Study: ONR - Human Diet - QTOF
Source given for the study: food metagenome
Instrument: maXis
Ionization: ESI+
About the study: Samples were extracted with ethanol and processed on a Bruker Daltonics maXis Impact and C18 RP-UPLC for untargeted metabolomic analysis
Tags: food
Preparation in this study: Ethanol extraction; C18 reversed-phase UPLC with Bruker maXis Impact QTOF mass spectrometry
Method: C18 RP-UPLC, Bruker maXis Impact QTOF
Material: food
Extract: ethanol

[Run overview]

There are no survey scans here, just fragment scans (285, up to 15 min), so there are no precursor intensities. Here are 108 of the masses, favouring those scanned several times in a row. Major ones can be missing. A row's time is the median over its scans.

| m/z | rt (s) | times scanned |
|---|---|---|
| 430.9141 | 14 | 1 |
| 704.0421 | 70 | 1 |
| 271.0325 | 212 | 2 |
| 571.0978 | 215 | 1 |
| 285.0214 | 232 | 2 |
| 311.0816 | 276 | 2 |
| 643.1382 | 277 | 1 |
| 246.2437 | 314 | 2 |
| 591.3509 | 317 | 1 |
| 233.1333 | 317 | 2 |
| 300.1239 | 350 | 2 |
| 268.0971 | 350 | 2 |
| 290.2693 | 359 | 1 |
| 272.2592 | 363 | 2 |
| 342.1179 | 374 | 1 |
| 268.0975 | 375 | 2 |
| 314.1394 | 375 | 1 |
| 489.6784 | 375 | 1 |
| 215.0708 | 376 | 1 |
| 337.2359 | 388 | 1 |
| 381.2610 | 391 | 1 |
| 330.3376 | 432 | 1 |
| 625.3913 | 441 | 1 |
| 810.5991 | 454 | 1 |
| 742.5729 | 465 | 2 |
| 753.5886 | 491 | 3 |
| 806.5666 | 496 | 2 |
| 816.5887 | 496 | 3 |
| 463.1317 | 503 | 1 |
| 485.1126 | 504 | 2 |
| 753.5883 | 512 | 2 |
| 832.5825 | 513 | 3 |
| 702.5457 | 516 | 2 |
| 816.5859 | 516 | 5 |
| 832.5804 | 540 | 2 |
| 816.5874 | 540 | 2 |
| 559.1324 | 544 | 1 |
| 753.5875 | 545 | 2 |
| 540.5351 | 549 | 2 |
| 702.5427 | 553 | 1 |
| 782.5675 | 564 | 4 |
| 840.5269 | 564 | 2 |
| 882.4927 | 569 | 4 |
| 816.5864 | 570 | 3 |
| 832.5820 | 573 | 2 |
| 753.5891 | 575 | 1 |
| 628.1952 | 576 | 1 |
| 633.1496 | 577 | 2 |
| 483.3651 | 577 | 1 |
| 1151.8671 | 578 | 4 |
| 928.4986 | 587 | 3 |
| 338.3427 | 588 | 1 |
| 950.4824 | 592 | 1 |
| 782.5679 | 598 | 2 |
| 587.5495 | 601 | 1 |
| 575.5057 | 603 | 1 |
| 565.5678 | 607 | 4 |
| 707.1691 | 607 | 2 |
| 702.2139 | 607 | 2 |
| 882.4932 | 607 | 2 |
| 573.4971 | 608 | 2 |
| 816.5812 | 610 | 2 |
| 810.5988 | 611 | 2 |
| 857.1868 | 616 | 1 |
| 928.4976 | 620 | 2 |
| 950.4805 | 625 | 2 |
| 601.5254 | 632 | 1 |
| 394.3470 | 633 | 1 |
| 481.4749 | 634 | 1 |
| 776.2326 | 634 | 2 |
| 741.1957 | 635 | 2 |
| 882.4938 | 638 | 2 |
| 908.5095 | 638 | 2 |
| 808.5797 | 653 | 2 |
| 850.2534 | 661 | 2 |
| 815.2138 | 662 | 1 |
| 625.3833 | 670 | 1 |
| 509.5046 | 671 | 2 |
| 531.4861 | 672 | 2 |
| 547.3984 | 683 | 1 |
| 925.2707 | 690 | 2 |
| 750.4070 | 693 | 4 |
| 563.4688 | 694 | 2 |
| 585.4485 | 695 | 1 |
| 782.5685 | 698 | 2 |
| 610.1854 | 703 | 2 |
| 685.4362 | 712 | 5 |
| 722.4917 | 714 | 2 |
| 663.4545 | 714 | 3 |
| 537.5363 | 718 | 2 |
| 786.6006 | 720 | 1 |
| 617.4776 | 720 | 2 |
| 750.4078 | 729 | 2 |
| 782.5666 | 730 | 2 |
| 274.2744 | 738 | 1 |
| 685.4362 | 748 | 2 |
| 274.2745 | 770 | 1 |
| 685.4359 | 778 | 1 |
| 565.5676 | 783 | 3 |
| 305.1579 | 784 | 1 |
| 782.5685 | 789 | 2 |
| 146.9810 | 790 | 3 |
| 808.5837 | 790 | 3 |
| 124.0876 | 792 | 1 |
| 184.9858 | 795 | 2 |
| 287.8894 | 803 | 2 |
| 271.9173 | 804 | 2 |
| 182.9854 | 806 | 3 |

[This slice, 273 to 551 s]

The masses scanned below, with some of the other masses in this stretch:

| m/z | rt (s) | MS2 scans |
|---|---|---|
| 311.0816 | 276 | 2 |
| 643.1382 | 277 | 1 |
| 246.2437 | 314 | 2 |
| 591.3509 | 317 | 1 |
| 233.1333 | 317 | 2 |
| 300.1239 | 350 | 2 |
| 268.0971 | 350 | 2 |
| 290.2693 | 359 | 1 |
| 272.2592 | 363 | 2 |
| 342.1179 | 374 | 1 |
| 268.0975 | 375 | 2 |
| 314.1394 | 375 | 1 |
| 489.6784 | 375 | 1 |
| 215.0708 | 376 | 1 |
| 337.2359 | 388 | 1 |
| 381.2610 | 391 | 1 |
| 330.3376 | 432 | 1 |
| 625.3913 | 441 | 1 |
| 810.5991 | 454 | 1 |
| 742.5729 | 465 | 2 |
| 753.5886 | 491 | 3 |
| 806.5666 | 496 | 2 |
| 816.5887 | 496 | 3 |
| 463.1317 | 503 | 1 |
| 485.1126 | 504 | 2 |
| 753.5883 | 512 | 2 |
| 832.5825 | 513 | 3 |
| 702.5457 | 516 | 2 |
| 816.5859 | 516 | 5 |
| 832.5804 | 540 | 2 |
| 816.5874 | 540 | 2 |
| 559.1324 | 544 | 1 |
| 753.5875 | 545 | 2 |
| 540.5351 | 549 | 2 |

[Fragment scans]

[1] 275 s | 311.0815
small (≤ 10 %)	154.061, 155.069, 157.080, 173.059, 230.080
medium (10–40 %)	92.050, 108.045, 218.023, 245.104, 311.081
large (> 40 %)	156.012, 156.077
[M+H]+ of C12H14N4O4S, probably Sulfadimethoxine, COc1cc(NS(=O)(=O)c2ccc(N)cc2)nc(OC)n1. (p = 0.79). Class: Benzene and substituted derivatives.
Peak assignments: 92.050 = C6H6N+; 108.045 = C6H6NO+; 154.061 = C6H8N3O2+; 156.012 = C6H6NO2S+; 156.077 = C6H10N3O2+; 218.023 = C6H8N3O4S+ (loss of C6H7N); 245.104 = C12H13N4O2+ (loss of H2O2S); 311.081 = precursor
Candidates for C12H14N4O4S [M+H]+, with the chance of each: Sulfadimethoxine, COc1cc(NS(=O)(=O)c2ccc(N)cc2)nc(OC)n1: 79%; sulphamoprine, COc1cc(OC)nc(NS(=O)(=O)c2ccc(N)cc2)n1: 9%; Sulfadoxine, COc1ncnc(NS(=O)(=O)c2ccc(N)cc2)c1OC: 5%; something else: 7%

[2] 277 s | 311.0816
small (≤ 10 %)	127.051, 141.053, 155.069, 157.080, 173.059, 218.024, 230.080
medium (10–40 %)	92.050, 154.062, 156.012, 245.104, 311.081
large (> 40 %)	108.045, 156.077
[M+H]+ of C12H14N4O4S, probably Sulfadimethoxine, COc1cc(NS(=O)(=O)c2ccc(N)cc2)nc(OC)n1. (p = 0.79).
Peak assignments: 92.050 = C6H6N+; 108.045 = C6H6NO+; 127.051 = C5H7N2O2+; 154.062 = C6H8N3O2+; 156.012 = C6H6NO2S+; 156.077 = C6H10N3O2+; 218.024 = C6H8N3O4S+ (loss of C6H7N); 245.104 = C12H13N4O2+ (loss of H2O2S); 311.081 = precursor
Candidates for C12H14N4O4S [M+H]+, with the chance of each: Sulfadimethoxine, COc1cc(NS(=O)(=O)c2ccc(N)cc2)nc(OC)n1: 79%; sulphamoprine, COc1cc(OC)nc(NS(=O)(=O)c2ccc(N)cc2)n1: 9%; Sulfadoxine, COc1ncnc(NS(=O)(=O)c2ccc(N)cc2)c1OC: 5%; something else: 7%

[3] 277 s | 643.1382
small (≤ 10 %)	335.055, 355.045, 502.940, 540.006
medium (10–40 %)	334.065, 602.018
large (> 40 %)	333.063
Elutes with scan 1, and the two masses fit one molecule, C12H14N4O4S, as [M+H]+ there and [2M+Na]+ here. So this ion is probably C24H28N8NaO8S2+.

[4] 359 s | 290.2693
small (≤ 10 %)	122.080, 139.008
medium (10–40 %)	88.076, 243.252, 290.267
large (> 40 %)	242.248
C16H36NO3+; most likely C16H35NO3 as [M+H]+. No structure assigned. (p = 0.81).
Peak assignments: 88.076 = C4H10NO+; 122.080 = C4H12NO3+; 242.248 = C15H32NO+ (loss of CH4O2); 290.267 = precursor
Candidates for C16H35NO3 [M+H]+, with the chance of each: N,N-bis(2-hydroxyethyl)dodecan-1-amine oxide, CCCCCCCCCCCC[N+]([O-])(CCO)CCO: 46%; something else: 54%

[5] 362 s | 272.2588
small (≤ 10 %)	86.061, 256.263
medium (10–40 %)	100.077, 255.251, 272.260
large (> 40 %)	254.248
C16H34NO2+; most likely C16H33NO2 as [M+H]+. No structure assigned. (p = 0.80).
Peak assignments: 100.077 = C5H10NO+; 254.248 = C16H32NO+ (loss of H2O); 272.260 = precursor
Candidates for C16H33NO2 [M+H]+, with the chance of each: CCCCCCCCCCCCN1CCOC(O)C1 (in silico): 11%; something else: 89%

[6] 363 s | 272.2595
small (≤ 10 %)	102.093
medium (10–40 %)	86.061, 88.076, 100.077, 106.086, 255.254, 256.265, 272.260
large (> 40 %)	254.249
C16H34NO2+; most likely C16H33NO2 as [M+H]+. No structure assigned. (p = 0.78).
Peak assignments: 86.061 = C4H8NO+; 88.076 = C4H10NO+; 100.077 = C5H10NO+; 106.086 = C4H12NO2+; 254.249 = C16H32NO+ (loss of H2O); 272.260 = precursor
Candidates for C16H33NO2 [M+H]+, with the chance of each: CCCCCCCCCCCCN1CCOC(O)C1 (in silico): 11%; something else: 89%

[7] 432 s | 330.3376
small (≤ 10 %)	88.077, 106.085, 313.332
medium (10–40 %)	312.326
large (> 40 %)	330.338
Ion formula C20H44NO2+; adduct and structure open.

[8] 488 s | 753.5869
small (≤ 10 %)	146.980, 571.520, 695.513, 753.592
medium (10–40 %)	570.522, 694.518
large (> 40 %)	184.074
Tentative composition C41H83N2NaO6P+. (p = 0.81).
Peak assignments: 694.518 = C38H74NNaO6P+ (loss of C3H9N); 695.513 = C37H73N2NaO6P+ (loss of C4H10); 753.592 = precursor

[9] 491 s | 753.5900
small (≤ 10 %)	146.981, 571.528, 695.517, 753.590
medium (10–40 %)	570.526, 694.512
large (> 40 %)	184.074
Tentative composition C41H83N2NaO6P+. (p = 0.81). Class: Sphingolipids.
Peak assignments: 570.526 = C38H68NO2+; 753.590 = precursor

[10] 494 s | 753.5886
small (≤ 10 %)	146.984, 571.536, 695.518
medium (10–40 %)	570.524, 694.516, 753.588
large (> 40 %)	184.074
Tentative composition C41H83N2NaO6P+. (p = 0.81).
Peak assignments: 146.984 = C4H4O4P+; 694.516 = C38H74NNaO6P+ (loss of C3H9N); 753.588 = precursor

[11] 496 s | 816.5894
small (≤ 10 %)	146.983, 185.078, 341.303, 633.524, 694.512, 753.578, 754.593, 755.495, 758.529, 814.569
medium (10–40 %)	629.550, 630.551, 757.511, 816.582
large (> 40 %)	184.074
Tentative composition C46H84NNaO7P+. (p = 0.85).
Peak assignments: 146.983 = C2H5NaO4P+; 816.582 = precursor

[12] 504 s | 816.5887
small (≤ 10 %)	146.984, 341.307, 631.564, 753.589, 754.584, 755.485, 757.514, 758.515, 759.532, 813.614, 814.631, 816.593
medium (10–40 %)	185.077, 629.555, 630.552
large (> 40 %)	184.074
Tentative composition C46H84NNaO7P+. Another ion of the same compound would help confirm this. (p = 0.70).
Peak assignments: 146.984 = C4H4O4P+; 629.555 = C44H71NO+•; 757.514 = C43H75NaO7P+ (loss of C3H9N); 759.532 = C43H77NaO7P+ (loss of C3H7N); 816.593 = precursor

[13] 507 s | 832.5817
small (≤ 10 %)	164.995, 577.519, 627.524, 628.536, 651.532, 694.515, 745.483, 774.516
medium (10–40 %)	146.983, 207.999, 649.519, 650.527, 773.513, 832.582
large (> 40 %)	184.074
Tentative composition C46H84NNaO8P+. (p = 0.61). Class: Glycerophospholipids.
Peak assignments: 146.983 = C4H4O4P+; 207.999 = C3H8NNaO6P+; 577.519 = C37H69O4+; 832.582 = precursor

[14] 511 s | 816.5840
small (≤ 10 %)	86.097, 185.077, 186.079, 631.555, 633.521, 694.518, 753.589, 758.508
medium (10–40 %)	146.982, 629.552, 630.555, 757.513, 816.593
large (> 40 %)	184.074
Tentative composition C46H84NNaO7P+. Another ion of the same compound would help confirm this. (p = 0.68).
Peak assignments: 86.097 = C5H12N+; 146.982 = C2H5NaO4P+; 629.552 = C41H73O4+; 757.513 = C43H75NaO7P+ (loss of C3H9N); 758.508 = C42H74NNaO7P+ (loss of C4H10); 816.593 = precursor

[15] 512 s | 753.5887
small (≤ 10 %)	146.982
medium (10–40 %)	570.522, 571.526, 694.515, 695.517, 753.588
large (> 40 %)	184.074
Tentative composition C41H83N2NaO6P+. (p = 0.81).
Peak assignments: 146.982 = C2H5NaO4P+; 570.522 = C36H69NNaO2+; 694.515 = C38H74NNaO6P+ (loss of C3H9N); 753.588 = precursor

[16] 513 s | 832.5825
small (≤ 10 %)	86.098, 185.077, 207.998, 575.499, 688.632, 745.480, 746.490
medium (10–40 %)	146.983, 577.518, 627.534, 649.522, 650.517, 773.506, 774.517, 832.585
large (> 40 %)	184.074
Tentative composition C46H84NNaO8P+. (p = 0.61).
Peak assignments: 146.983 = C2H5NaO4P+; 207.998 = C3H8NNaO6P+; 575.499 = C35H68NaO4+; 649.522 = C43H69O4+; 745.480 = C41H71NaO8P+ (loss of C5H13N); 774.517 = C43H76NaO8P+•; 832.585 = precursor

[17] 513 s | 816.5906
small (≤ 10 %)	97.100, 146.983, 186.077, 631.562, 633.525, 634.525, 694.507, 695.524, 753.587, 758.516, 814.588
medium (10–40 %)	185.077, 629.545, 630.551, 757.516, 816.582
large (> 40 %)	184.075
Tentative composition C46H84NNaO7P+.

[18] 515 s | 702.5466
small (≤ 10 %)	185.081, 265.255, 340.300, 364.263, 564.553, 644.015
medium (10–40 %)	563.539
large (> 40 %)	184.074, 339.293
Tentative composition C39H77NO7P+. A better scan would help confirm this. (p = 0.73).
Peak assignments: 184.074 = C5H15NO4P+; 185.081 = C9H13O4+; 339.293 = C24H37N+•; 340.300 = C24H38N+; 364.263 = C25H34NO+; 563.539 = C37H71O3+

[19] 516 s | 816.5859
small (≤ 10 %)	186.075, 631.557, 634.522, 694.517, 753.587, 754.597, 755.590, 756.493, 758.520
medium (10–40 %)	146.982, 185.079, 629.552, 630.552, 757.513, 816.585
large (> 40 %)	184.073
Tentative composition C46H84NNaO7P+. A better scan would help confirm this. (p = 0.71).
Peak assignments: 146.982 = C2H5NaO4P+; 629.552 = C41H73O4+; 757.513 = C43H75NaO7P+ (loss of C3H9N); 816.585 = precursor

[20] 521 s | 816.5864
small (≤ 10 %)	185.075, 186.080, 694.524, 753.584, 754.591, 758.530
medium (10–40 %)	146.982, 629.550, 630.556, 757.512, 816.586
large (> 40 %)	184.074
Tentative composition C46H84NNaO7P+. (p = 0.85).
Peak assignments: 146.982 = C2H5NaO4P+; 757.512 = C43H75NaO7P+ (loss of C3H9N); 816.586 = precursor

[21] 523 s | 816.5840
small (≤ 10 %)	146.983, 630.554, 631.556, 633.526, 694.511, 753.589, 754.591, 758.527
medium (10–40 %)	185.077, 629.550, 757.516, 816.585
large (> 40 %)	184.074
Tentative composition C46H84NNaO7P+. (p = 0.85).
Peak assignments: 633.526 = C43H69O3+; 757.516 = C43H75NaO7P+ (loss of C3H9N); 816.585 = precursor

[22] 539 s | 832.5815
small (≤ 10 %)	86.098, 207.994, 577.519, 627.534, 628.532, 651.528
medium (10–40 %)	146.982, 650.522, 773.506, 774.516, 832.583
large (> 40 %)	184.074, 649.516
Tentative composition C46H84NNaO8P+. (p = 0.61).
Peak assignments: 146.982 = C2H5NaO4P+; 628.532 = C40H70NO4+; 773.506 = C43H75NaO8P+ (loss of C3H9N); 774.516 = C43H76NaO8P+•; 832.583 = precursor

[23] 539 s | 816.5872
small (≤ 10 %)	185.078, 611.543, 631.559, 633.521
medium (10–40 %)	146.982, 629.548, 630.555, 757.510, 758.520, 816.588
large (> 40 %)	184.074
Tentative composition C46H84NNaO7P+. (p = 0.85). Class: Glycerophospholipids.
Peak assignments: 146.982 = C2H5NaO4P+; 758.520 = C43H76NaO7P+•

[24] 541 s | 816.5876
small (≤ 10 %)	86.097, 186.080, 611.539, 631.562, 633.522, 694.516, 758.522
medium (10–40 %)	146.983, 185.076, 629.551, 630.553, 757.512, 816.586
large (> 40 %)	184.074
Tentative composition C46H84NNaO7P+. A better scan would help confirm this. (p = 0.81).
Peak assignments: 86.097 = C5H12N+; 146.983 = C2H5NaO4P+; 631.562 = C39H76NaO4+; 757.512 = C43H75NaO7P+ (loss of C3H9N); 816.586 = precursor

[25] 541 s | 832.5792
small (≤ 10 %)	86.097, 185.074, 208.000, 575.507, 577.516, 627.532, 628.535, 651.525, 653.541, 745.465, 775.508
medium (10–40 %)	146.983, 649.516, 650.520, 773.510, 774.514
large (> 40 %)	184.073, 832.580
Tentative composition C46H84NNaO8P+. (p = 0.61).
Peak assignments: 86.097 = C5H12N+; 146.983 = C2H5NaO4P+; 577.516 = C35H70NaO4+; 627.532 = C39H72NaO4+; 773.510 = C43H75NaO8P+ (loss of C3H9N); 832.580 = precursor

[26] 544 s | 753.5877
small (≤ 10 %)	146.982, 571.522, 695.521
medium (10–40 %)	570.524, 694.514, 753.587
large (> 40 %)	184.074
Tentative composition C41H83N2NaO6P+. (p = 0.81). Class: Sphingolipids.
Peak assignments: 146.982 = C2H5NaO4P+; 694.514 = C38H74NNaO6P+ (loss of C3H9N); 753.587 = precursor

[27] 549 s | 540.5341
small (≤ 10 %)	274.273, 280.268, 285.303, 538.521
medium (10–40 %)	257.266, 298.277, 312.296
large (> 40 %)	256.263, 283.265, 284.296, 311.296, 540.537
Ion formula C34H70NO3+; adduct and structure open.

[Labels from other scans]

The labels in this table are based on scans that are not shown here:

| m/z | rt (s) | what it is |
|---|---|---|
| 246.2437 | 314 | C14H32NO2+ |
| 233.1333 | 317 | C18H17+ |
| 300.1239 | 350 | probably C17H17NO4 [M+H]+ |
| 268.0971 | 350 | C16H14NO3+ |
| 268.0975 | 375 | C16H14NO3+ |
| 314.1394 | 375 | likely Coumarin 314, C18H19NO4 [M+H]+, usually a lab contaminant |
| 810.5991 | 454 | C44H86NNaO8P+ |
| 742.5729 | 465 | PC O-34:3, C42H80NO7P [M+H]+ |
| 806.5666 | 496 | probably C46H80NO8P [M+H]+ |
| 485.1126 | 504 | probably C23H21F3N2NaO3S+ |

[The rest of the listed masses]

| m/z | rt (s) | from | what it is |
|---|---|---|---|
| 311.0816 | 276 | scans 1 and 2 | likely Sulfadimethoxine, C12H14N4O4S [M+H]+, often an added standard |
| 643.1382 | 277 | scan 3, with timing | probably [2M+Na]+ of the molecule that gives 311.0816 (likely Sulfadimethoxine), often an added standard |
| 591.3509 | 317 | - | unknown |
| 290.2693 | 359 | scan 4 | probably C16H35NO3 [M+H]+ |
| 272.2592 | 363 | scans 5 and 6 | probably C16H33NO2 [M+H]+ |
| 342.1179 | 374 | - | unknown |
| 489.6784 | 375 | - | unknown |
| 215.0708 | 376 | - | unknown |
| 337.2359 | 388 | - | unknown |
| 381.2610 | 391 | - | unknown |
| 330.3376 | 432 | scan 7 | probably C20H44NO2+ |
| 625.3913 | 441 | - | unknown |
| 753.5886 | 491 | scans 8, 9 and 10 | tentatively C41H83N2NaO6P+ |
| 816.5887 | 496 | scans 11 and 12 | tentatively C46H84NNaO7P+ |
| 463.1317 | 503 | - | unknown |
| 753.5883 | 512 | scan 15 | tentatively C41H83N2NaO6P+ |
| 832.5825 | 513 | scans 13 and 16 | tentatively C46H84NNaO8P+ |
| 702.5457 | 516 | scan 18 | tentatively C39H77NO7P+ |
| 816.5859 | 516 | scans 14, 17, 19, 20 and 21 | tentatively C46H84NNaO7P+ |
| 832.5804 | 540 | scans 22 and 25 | tentatively C46H84NNaO8P+ |
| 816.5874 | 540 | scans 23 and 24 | tentatively C46H84NNaO7P+ |
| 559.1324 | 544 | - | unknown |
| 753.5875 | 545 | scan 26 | tentatively C41H83N2NaO6P+ |
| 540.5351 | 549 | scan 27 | probably C34H70NO3+ |

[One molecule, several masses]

- At 276 s, 2 masses probably come from one molecule, likely Sulfadimethoxine (C12H14N4O4S), often an added standard: 311.0816 [M+H]+ and 643.1382 [2M+Na]+.